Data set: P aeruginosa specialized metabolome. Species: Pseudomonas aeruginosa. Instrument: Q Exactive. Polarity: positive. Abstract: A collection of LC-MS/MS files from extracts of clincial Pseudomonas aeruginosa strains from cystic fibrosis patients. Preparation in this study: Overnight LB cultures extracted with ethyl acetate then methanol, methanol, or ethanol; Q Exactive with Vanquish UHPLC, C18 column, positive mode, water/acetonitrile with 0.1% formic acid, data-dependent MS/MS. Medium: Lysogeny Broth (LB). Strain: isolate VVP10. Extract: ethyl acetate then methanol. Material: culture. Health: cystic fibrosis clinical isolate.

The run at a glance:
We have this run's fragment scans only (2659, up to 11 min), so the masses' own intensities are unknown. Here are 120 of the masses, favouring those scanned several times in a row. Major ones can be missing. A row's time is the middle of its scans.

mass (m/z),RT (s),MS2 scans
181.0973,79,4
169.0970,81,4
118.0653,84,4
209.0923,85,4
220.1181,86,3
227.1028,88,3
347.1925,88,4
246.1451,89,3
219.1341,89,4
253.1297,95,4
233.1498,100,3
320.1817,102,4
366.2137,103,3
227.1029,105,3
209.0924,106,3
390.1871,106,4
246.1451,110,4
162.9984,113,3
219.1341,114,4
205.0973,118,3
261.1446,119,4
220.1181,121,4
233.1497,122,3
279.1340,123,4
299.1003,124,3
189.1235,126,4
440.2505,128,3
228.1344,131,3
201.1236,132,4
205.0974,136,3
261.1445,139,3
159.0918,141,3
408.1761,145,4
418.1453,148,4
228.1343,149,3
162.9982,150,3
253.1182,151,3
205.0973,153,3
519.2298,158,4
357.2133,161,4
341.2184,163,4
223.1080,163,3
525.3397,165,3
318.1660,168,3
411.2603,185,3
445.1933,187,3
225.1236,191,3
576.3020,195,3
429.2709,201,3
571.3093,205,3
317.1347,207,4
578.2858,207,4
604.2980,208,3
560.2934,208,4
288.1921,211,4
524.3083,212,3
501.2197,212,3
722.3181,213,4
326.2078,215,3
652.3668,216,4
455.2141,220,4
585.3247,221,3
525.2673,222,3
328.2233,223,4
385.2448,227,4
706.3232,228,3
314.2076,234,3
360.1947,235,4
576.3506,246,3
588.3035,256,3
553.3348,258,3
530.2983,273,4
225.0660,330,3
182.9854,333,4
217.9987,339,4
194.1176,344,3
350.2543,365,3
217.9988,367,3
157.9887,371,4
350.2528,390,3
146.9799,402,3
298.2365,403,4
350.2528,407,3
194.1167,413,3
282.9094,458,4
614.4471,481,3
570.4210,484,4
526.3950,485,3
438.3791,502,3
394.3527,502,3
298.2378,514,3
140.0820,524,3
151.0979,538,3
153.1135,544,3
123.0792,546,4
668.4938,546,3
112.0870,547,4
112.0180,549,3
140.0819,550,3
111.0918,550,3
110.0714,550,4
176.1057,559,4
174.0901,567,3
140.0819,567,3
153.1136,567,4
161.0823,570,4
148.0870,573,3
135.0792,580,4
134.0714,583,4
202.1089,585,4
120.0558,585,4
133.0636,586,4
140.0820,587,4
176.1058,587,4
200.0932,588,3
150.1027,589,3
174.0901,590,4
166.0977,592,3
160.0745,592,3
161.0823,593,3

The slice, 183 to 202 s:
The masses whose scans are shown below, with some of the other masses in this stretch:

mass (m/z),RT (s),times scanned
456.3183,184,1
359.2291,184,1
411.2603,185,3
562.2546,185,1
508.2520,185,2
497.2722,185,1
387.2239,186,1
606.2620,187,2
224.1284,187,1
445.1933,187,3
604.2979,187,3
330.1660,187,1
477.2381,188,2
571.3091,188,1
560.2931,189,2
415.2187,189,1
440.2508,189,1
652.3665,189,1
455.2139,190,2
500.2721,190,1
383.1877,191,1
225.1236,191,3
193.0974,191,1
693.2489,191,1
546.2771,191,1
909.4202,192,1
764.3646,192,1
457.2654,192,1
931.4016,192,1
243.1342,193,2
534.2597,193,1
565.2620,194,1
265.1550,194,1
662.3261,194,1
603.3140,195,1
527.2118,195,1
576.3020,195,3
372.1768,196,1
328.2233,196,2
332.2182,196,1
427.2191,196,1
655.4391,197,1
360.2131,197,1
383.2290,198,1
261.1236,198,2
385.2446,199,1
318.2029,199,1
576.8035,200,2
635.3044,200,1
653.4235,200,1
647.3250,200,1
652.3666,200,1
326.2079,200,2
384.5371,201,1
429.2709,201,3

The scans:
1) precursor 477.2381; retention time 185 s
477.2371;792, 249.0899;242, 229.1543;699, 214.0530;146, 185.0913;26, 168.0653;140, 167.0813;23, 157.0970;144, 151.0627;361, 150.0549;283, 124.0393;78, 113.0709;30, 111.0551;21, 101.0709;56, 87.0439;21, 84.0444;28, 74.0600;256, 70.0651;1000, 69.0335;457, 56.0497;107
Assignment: Ion formula C20H37N4O7S+; adduct and structure open.
Assigned peaks:
m/z 477.2371 C20H37N4O7S+ precursor
m/z 229.1543 C11H21N2O3+
m/z 214.0530 C9H12NO3S+
m/z 168.0653 C8H10NO3+
m/z 157.0970 C7H13N2O2+
m/z 151.0627 C8H9NO2+•
m/z 150.0549 C8H8NO2+
m/z 124.0393 C6H6NO2+
m/z 101.0709 C4H9N2O+
m/z 74.0600 C3H8NO+
m/z 70.0651 C4H8N+
m/z 69.0335 C4H5O+
m/z 56.0497 C3H6N+

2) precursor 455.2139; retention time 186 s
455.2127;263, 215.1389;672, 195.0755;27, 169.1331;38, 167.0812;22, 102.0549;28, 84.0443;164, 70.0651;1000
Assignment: Ion formula C20H31N4O8+; adduct and structure open.
Assigned peaks:
m/z 455.2127 C20H31N4O8+ precursor
m/z 215.1389 C10H19N2O3+
m/z 84.0443 C4H6NO+
m/z 70.0651 C4H8N+

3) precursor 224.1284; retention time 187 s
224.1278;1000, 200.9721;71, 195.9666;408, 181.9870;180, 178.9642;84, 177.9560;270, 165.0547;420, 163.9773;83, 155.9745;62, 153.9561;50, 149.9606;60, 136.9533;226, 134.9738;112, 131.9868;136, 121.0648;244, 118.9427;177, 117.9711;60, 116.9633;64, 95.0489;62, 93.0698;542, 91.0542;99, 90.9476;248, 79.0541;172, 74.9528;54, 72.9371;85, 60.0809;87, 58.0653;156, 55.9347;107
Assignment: Ion formula probably C12H18NO3+.

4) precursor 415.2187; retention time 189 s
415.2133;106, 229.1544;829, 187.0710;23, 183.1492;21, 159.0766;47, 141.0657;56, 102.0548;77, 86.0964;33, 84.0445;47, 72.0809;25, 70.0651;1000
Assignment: C18H31N4O7+; most likely C18H30N4O7 as [M+H]+. No structure assigned. Likely class: Polypeptides.
Assigned peaks:
m/z 229.1544 C11H21N2O3+
m/z 159.0766 C6H11N2O3+
m/z 141.0657 C6H9N2O2+
m/z 102.0548 C4H8NO2+
m/z 84.0445 C4H6NO+
m/z 70.0651 C4H8N+
Chance of each structure for C18H30N4O7 [M+H]+:
CCC(C)C(NC(=O)C1CCCN1C(=O)CNC(=O)C(N)CCC(=O)O)C(=O)O (in silico): 6%
CC(C)CC(NC(=O)C1CCCN1C(=O)CNC(=O)C(N)CCC(=O)O)C(=O)O (in silico): 4%
other: 90%

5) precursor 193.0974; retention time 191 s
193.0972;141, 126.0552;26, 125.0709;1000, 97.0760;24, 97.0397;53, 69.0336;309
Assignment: C10H13N2O2+; most likely C10H12N2O2 as [M+H]+. No structure assigned.
Assigned peaks:
m/z 193.0972 C10H13N2O2+ precursor
m/z 125.0709 C6H9N2O+
m/z 97.0397 C4H5N2O+
m/z 69.0336 C4H5O+
Chance of each structure for C10H12N2O2 [M+H]+:
Azetidomonamide B, CC=CC(=O)NC1=CC(=O)C2CCN12: 13%
other: 87%

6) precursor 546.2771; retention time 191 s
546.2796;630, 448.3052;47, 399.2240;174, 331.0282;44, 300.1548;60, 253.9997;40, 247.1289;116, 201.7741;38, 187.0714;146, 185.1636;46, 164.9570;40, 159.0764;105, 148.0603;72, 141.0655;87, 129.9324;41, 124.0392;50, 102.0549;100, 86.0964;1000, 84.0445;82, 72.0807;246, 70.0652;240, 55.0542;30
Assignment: C23H40N5O10+; most likely C23H39N5O10 as [M+H]+. No structure assigned. Likely class: Carboxylic acids and derivatives.
Assigned peaks:
m/z 546.2796 C23H40N5O10+ precursor
m/z 399.2240 C18H31N4O6+
m/z 300.1548 C13H22N3O5+
m/z 247.1289 C10H19N2O5+
m/z 187.0714 C7H11N2O4+
m/z 159.0764 C6H11N2O3+
m/z 148.0603 C5H10NO4+
m/z 141.0655 C6H9N2O2+
m/z 124.0392 C6H6NO2+
m/z 102.0549 C4H8NO2+
m/z 86.0964 C5H12N+
m/z 84.0445 C4H6NO+
m/z 72.0807 C4H10N+
m/z 70.0652 C4H8N+
Chance of each structure for C23H39N5O10 [M+H]+:
CCC(C)C(NC(=O)C(CCC(=O)O)NC(=O)CN)C(=O)NC(C(=O)NC(CCC(=O)O)C(=O)O)C(C)C (in silico): 13%
other: 87%

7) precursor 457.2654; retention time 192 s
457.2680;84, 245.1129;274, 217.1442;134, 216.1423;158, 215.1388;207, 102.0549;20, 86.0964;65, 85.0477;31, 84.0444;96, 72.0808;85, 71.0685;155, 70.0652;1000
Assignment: Ion formula C21H37N4O7+; adduct and structure open. Likely class: Polypeptides.
Assigned peaks:
m/z 457.2680 C21H37N4O7+ precursor
m/z 245.1129 C10H17N2O5+
m/z 215.1388 C10H19N2O3+
m/z 86.0964 C5H12N+
m/z 84.0444 C4H6NO+
m/z 72.0808 C4H10N+
m/z 70.0652 C4H8N+

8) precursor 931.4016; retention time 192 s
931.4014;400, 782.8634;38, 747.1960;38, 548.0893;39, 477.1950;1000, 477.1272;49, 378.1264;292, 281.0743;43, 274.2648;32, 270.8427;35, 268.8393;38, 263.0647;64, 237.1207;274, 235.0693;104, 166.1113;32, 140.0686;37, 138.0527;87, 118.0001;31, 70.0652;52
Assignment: Ion formula C40H60N8NaO16+; adduct and structure open. Likely class: Polypeptides.
Assigned peaks:
m/z 931.4014 C40H60N8NaO16+ precursor
m/z 70.0652 C4H8N+

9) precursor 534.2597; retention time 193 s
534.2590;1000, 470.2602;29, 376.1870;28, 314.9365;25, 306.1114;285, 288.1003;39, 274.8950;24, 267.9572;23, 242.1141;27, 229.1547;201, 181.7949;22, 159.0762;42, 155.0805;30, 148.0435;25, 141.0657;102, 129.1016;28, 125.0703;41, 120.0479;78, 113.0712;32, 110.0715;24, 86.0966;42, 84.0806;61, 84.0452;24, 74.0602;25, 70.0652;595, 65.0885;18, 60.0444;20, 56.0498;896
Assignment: C22H40N5O8S+; most likely C22H39N5O8S as [M+H]+. No structure assigned. Likely class: Polypeptides.
Assigned peaks:
m/z 534.2590 C22H40N5O8S+ precursor
m/z 306.1114 C11H20N3O5S+
m/z 229.1547 C11H21N2O3+
m/z 159.0762 C6H11N2O3+
m/z 141.0657 C6H9N2O2+
m/z 125.0703 C6H9N2O+
m/z 120.0479 C4H10NOS+
m/z 86.0966 C5H12N+
m/z 84.0806 C5H10N+
m/z 70.0652 C4H8N+
m/z 56.0498 C3H6N+

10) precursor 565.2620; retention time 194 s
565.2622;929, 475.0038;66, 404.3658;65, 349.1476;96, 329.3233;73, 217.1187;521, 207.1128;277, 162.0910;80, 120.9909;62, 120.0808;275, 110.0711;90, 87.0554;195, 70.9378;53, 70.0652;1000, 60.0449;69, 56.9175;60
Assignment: C25H37N6O9+; most likely C25H36N6O9 as [M+H]+. No structure assigned. Likely class: Polypeptides.
Assigned peaks:
m/z 565.2622 C25H37N6O9+ precursor
m/z 207.1128 C11H15N2O2+
m/z 162.0910 C10H12NO+
m/z 120.0808 C8H10N+
m/z 110.0711 C5H8N3+
m/z 87.0554 C3H7N2O+
m/z 70.0652 C4H8N+
m/z 60.0449 C2H6NO+
Chance of each structure for C25H36N6O9 [M+H]+:
CC(O)C(NC(=O)C1CCCN1C(=O)C(CC(N)=O)NC(=O)C(Cc1ccccc1)NC(=O)C(N)CO)C(=O)O (in silico): 19%
other: 81%

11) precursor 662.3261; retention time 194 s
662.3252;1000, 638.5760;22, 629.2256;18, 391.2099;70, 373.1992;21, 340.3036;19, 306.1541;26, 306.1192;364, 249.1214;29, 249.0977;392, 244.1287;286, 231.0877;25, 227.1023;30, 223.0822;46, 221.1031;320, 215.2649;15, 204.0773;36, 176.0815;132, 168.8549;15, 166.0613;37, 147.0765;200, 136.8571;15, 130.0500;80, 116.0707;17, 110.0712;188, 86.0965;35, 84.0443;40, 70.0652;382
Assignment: C29H44N9O9+; most likely C29H43N9O9 as [M+H]+. No structure assigned.
Assigned peaks:
m/z 662.3252 C29H44N9O9+ precursor
m/z 306.1541 C13H24NO7+
m/z 249.1214 C9H13N8O+
m/z 244.1287 C10H18N3O4+
m/z 231.0877 C11H11N4O2+
m/z 227.1023 C10H15N2O4+
m/z 223.0822 C9H11N4O3+
m/z 221.1031 C10H13N4O2+
m/z 204.0773 C10H10N3O2+
m/z 176.0815 C9H10N3O+
m/z 166.0613 C7H8N3O2+
m/z 147.0765 C5H11N2O3+
m/z 130.0500 C5H8NO3+
m/z 116.0707 C5H10NO2+
m/z 110.0712 C5H8N3+
m/z 86.0965 C5H12N+
m/z 84.0443 C4H6NO+
m/z 70.0652 C4H8N+
Chance of each structure for C29H43N9O9 [M+H]+:
CCC(C)C(NC(=O)CNC(=O)C(Cc1cnc[nH]1)NC(=O)C1CCC(=O)N1)C(=O)N1CCCC1C(=O)NC(CCC(N)=O)C(=O)O (in silico): 8%
CC(C)CC(NC(=O)CNC(=O)C(Cc1cnc[nH]1)NC(=O)C1CCC(=O)N1)C(=O)N1CCCC1C(=O)NC(CCC(N)=O)C(=O)O (in silico): 3%
other: 89%

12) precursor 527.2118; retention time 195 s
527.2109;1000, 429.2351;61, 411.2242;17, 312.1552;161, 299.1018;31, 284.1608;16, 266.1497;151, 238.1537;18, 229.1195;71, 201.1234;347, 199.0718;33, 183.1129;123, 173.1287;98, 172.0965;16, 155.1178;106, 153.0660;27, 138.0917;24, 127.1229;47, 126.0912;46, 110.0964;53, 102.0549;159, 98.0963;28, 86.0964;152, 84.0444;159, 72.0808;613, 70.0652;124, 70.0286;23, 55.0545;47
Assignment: C19H36N4O11P+; most likely C19H35N4O11P as [M+H]+. No structure assigned.
Assigned peaks:
m/z 527.2109 C19H36N4O11P+ precursor
m/z 429.2351 C19H33N4O7+
m/z 312.1552 C14H22N3O5+
m/z 299.1018 C16H15N2O4+
m/z 266.1497 C13H20N3O3+
m/z 229.1195 C8H22O5P+
m/z 201.1234 C9H17N2O3+
m/z 199.0718 C8H11N2O4+
m/z 183.1129 C9H15N2O2+
m/z 173.1287 C8H17N2O2+
m/z 155.1178 C8H15N2O+
m/z 153.0660 C7H9N2O2+
m/z 127.1229 C7H15N2+
m/z 126.0912 C7H12NO+
m/z 110.0964 C7H12N+
m/z 102.0549 C4H8NO2+
m/z 98.0963 C6H12N+
m/z 86.0964 C5H12N+
m/z 84.0444 C4H6NO+
m/z 72.0808 C4H10N+
m/z 70.0652 C4H8N+
m/z 55.0545 C4H7+

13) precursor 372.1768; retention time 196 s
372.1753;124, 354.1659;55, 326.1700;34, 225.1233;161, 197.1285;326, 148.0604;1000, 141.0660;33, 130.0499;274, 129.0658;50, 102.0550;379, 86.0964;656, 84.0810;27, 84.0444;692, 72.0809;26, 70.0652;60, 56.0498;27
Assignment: C16H26N3O7+; most likely C16H25N3O7 as [M+H]+. No structure assigned. Likely class: Polypeptides.
Assigned peaks:
m/z 372.1753 C16H26N3O7+ precursor
m/z 354.1659 C16H24N3O6+
m/z 225.1233 C11H17N2O3+
m/z 197.1285 C10H17N2O2+
m/z 148.0604 C5H10NO4+
m/z 130.0499 C5H8NO3+
m/z 129.0658 C5H9N2O2+
m/z 102.0550 C4H8NO2+
m/z 86.0964 C5H12N+
m/z 84.0444 C4H6NO+
m/z 70.0652 C4H8N+
Chance of each structure:
CC(C)CC(NC(=O)C1CCC(=O)N1)C(=O)NC(CCC(=O)O)C(=O)O as [M+H]+ (in silico): 15%
Glu-Leu-Glu, CC(C)CC(NC(=O)C(N)CCC(=O)O)C(=O)NC(CCC(=O)O)C(=O)O as [M+H-H2O]+: 10%
other: 75%

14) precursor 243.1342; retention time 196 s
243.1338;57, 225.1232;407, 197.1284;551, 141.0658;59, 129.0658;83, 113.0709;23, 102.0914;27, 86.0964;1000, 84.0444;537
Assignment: Ion formula C11H19N2O4+; adduct and structure open. Likely class: Carboxylic acids and derivatives. Possibly formed in the source.
Assigned peaks:
m/z 243.1338 C11H19N2O4+ precursor
m/z 225.1232 C11H17N2O3+
m/z 197.1284 C10H17N2O2+
m/z 141.0658 C6H9N2O2+
m/z 129.0658 C5H9N2O2+
m/z 86.0964 C5H12N+
m/z 84.0444 C4H6NO+

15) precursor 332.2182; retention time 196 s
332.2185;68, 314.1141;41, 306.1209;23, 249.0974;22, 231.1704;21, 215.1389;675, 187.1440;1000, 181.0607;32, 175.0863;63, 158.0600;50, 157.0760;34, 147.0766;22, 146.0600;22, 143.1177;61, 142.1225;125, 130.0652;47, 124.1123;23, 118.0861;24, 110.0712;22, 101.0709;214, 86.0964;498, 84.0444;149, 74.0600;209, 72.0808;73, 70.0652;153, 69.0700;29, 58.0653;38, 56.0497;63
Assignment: C15H30N3O5+; most likely C15H29N3O5 as [M+H]+. No structure assigned. Likely class: Carboxylic acids and derivatives.
Assigned peaks:
m/z 332.2185 C15H30N3O5+ precursor
m/z 215.1389 C10H19N2O3+
m/z 187.1440 C9H19N2O2+
m/z 175.0863 C10H11N2O+
m/z 158.0600 C10H8NO+
m/z 143.1177 C7H15N2O+
m/z 142.1225 C8H16NO+
m/z 130.0652 C9H8N+
m/z 101.0709 C4H9N2O+
m/z 86.0964 C5H12N+
m/z 84.0444 C4H6NO+
m/z 74.0600 C3H8NO+
m/z 72.0808 C4H10N+
m/z 70.0652 C4H8N+
m/z 56.0497 C3H6N+
Chance of each structure for C15H29N3O5 [M+H]+:
Thr-Leu-Val, CC(C)CC(NC(=O)C(N)C(C)O)C(=O)NC(C(=O)O)C(C)C: 16%
Thr-Ile-Val, CCC(C)C(NC(=O)C(N)C(C)O)C(=O)NC(C(=O)O)C(C)C: 11%
other: 73%

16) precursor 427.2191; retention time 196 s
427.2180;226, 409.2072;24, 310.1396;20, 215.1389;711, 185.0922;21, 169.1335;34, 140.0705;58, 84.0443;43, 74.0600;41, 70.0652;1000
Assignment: C19H31N4O7+; most likely C19H30N4O7 as [M+H]+. No structure assigned.
Assigned peaks:
m/z 427.2180 C19H31N4O7+ precursor
m/z 215.1389 C10H19N2O3+
m/z 140.0705 C7H10NO2+
m/z 84.0443 C4H6NO+
m/z 74.0600 C3H8NO+
m/z 70.0652 C4H8N+

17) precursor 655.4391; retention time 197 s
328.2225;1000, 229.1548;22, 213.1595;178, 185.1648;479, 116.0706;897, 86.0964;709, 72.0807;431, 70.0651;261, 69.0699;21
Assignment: Ion formula C32H59N6O8+; adduct and structure open. Likely class: Carboxylic acids and derivatives.
Assigned peaks:
m/z 328.2225 C16H30N3O4+
m/z 213.1595 C11H21N2O2+
m/z 185.1648 C10H21N2O+
m/z 116.0706 C5H10NO2+
m/z 86.0964 C5H12N+
m/z 72.0807 C4H10N+
m/z 70.0651 C4H8N+

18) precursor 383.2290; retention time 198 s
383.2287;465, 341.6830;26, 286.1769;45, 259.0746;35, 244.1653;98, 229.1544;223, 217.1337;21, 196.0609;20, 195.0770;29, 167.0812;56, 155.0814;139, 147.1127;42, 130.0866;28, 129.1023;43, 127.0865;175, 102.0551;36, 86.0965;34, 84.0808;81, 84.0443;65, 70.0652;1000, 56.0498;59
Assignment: C18H31N4O5+; most likely C18H30N4O5 as [M+H]+. No structure assigned. Likely class: Polypeptides.
Assigned peaks:
m/z 383.2287 C18H31N4O5+ precursor
m/z 286.1769 C13H24N3O4+
m/z 244.1653 C11H22N3O3+
m/z 229.1544 C11H21N2O3+
m/z 167.0812 C8H11N2O2+
m/z 155.0814 C7H11N2O2+
m/z 147.1127 C6H15N2O2+
m/z 129.1023 C6H13N2O+
m/z 127.0865 C6H11N2O+
m/z 84.0808 C5H10N+
m/z 84.0443 C4H6NO+
m/z 70.0652 C4H8N+
m/z 56.0498 C3H6N+
Chance of each structure for C18H30N4O5 [M+H]+:
CC(C)CC(NC(=O)C1CCCN1C(=O)C1CCCN1C(=O)CN)C(=O)O (in silico): 10%
CCC(C)C(NC(=O)C1CCCN1C(=O)C1CCCN1C(=O)CN)C(=O)O (in silico): 6%
other: 84%

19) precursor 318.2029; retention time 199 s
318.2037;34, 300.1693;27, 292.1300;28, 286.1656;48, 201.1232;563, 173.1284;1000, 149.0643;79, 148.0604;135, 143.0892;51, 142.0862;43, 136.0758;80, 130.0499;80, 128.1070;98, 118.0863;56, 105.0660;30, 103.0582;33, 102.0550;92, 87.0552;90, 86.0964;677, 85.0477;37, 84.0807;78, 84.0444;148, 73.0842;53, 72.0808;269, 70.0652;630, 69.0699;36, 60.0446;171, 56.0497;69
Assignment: C14H28N3O5+; most likely C14H27N3O5 as [M+H]+. No structure assigned.
Assigned peaks:
m/z 318.2037 C14H28N3O5+ precursor
m/z 201.1232 C9H17N2O3+
m/z 173.1284 C8H17N2O2+
m/z 148.0604 C5H10NO4+
m/z 142.0862 C7H12NO2+
m/z 136.0758 C8H10NO+
m/z 130.0499 C5H8NO3+
m/z 128.1070 C7H14NO+
m/z 118.0863 C5H12NO2+
m/z 102.0550 C4H8NO2+
m/z 87.0552 C3H7N2O+
m/z 86.0964 C5H12N+
m/z 84.0807 C5H10N+
m/z 84.0444 C4H6NO+
m/z 72.0808 C4H10N+
m/z 70.0652 C4H8N+
m/z 60.0446 C2H6NO+
m/z 56.0497 C3H6N+
Chance of each structure for C14H27N3O5 [M+H]+:
Ser-Ile-Val, CCC(C)C(NC(=O)C(N)CO)C(=O)NC(C(=O)O)C(C)C: 35%
Ser-Leu-Val, CC(C)CC(NC(=O)C(N)CO)C(=O)NC(C(=O)O)C(C)C: 11%
other: 54%

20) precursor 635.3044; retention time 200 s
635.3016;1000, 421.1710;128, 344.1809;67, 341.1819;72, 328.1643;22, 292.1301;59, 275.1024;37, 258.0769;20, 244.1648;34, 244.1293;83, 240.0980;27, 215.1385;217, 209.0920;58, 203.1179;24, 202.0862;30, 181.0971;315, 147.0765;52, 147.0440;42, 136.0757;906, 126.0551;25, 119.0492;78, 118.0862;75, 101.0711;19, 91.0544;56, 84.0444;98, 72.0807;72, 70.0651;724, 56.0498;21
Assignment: C29H43N6O10+; most likely C29H42N6O10 as [M+H]+. No structure assigned. Likely class: Carboxylic acids and derivatives.
Assigned peaks:
m/z 635.3016 C29H43N6O10+ precursor
m/z 421.1710 C19H25N4O7+
m/z 344.1809 C15H26N3O6+
m/z 341.1819 C15H25N4O5+
m/z 275.1024 C14H15N2O4+
m/z 244.1293 C10H18N3O4+
m/z 215.1385 C10H19N2O3+
m/z 209.0920 C10H13N2O3+
m/z 181.0971 C9H13N2O2+
m/z 147.0765 C5H11N2O3+
m/z 147.0440 C9H7O2+
m/z 136.0757 C8H10NO+
m/z 119.0492 C8H7O+
m/z 118.0862 C5H12NO2+
m/z 91.0544 C7H7+
m/z 84.0444 C4H6NO+
m/z 72.0807 C4H10N+
m/z 70.0651 C4H8N+
Chance of each structure for C29H42N6O10 [M+H]+:
CC(C)C(NC(=O)C1CCCN1C(=O)C(CCC(=O)O)NC(=O)C(CCC(N)=O)NC(=O)C(N)Cc1ccc(O)cc1)C(=O)O (in silico): 23%
other: 77%

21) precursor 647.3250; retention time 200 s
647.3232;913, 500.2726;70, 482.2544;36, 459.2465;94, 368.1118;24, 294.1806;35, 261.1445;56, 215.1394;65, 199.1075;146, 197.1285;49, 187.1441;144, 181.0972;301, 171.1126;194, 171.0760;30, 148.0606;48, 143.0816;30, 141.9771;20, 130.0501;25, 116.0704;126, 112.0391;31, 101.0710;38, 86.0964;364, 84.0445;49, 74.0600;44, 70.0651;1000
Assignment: C27H47N6O12+; most likely C27H46N6O12 as [M+H]+. No structure assigned. Likely class: Polypeptides.
Assigned peaks:
m/z 647.3232 C27H47N6O12+ precursor
m/z 261.1445 C11H21N2O5+
m/z 215.1394 C10H19N2O3+
m/z 199.1075 C9H15N2O3+
m/z 197.1285 C10H17N2O2+
m/z 187.1441 C9H19N2O2+
m/z 181.0972 C9H13N2O2+
m/z 171.1126 C8H15N2O2+
m/z 148.0606 C5H10NO4+
m/z 116.0704 C5H10NO2+
m/z 86.0964 C5H12N+
m/z 84.0445 C4H6NO+
m/z 74.0600 C3H8NO+
m/z 70.0651 C4H8N+

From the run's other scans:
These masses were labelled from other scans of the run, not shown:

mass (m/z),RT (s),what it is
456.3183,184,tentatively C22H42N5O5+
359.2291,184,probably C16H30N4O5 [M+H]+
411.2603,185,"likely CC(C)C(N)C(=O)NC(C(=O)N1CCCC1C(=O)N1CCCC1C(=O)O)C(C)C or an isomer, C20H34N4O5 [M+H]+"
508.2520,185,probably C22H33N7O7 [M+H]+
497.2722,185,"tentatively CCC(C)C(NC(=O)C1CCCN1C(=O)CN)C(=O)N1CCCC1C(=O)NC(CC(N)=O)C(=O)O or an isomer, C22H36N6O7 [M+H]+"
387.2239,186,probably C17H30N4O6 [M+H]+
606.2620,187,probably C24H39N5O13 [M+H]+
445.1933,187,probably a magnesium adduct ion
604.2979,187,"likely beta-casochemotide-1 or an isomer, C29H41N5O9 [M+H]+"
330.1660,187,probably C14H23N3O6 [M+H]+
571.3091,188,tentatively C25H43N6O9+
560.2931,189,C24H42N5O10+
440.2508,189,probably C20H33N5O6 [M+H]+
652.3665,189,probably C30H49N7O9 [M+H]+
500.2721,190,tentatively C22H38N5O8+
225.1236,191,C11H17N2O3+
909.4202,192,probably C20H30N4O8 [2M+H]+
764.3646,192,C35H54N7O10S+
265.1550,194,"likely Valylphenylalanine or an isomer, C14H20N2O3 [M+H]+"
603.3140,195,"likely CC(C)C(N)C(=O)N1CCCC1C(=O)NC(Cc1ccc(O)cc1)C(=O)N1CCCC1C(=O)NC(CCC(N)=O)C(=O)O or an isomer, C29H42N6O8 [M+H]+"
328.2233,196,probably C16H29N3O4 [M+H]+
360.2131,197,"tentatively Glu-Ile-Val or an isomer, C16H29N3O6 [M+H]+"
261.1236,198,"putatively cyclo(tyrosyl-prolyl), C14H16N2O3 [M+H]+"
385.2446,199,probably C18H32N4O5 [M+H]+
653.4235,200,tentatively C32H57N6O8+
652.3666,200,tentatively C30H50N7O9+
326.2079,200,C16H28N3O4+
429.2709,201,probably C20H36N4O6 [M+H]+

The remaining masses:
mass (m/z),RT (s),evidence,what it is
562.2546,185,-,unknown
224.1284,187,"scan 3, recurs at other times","tentatively C12H18NO3+ (perhaps background, or a peak's tail)"
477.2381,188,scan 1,C20H37N4O7S+
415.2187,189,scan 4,probably C18H30N4O7 [M+H]+
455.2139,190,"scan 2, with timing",probably [M+H]+ of the molecule that gives 909.4202 (C20H30N4O8)
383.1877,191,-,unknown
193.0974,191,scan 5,probably C10H12N2O2 [M+H]+
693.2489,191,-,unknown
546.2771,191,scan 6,probably C23H39N5O10 [M+H]+
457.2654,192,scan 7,C21H37N4O7+
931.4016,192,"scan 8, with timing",probably [2M+Na]+ of the molecule that gives 909.4202 (C20H30N4O8)
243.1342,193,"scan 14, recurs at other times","C11H19N2O4+ (perhaps background, or a peak's tail)"
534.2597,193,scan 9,probably C22H39N5O8S [M+H]+
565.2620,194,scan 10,probably C25H36N6O9 [M+H]+
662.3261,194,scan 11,probably C29H43N9O9 [M+H]+
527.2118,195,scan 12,probably C19H35N4O11P [M+H]+
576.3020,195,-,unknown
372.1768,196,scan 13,probably C16H25N3O7 [M+H]+
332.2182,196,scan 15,probably C15H29N3O5 [M+H]+
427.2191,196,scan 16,probably C19H30N4O7 [M+H]+
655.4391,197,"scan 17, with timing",probably [2M+H]+ of the molecule that gives 328.2233 (C16H29N3O4)
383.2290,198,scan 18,probably C18H30N4O5 [M+H]+
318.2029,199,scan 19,probably C14H27N3O5 [M+H]+
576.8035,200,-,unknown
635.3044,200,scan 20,probably C29H42N6O10 [M+H]+
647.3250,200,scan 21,probably C27H46N6O12 [M+H]+
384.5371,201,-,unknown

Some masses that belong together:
- At 192 s, 3 masses probably come from one molecule, C20H30N4O8: 909.4202 [2M+H]+, 455.2139 [M+H]+ and 931.4016 [2M+Na]+.
- At 196 s, 2 masses probably come from one molecule, C16H29N3O4: 328.2233 [M+H]+ and 655.4391 [2M+H]+.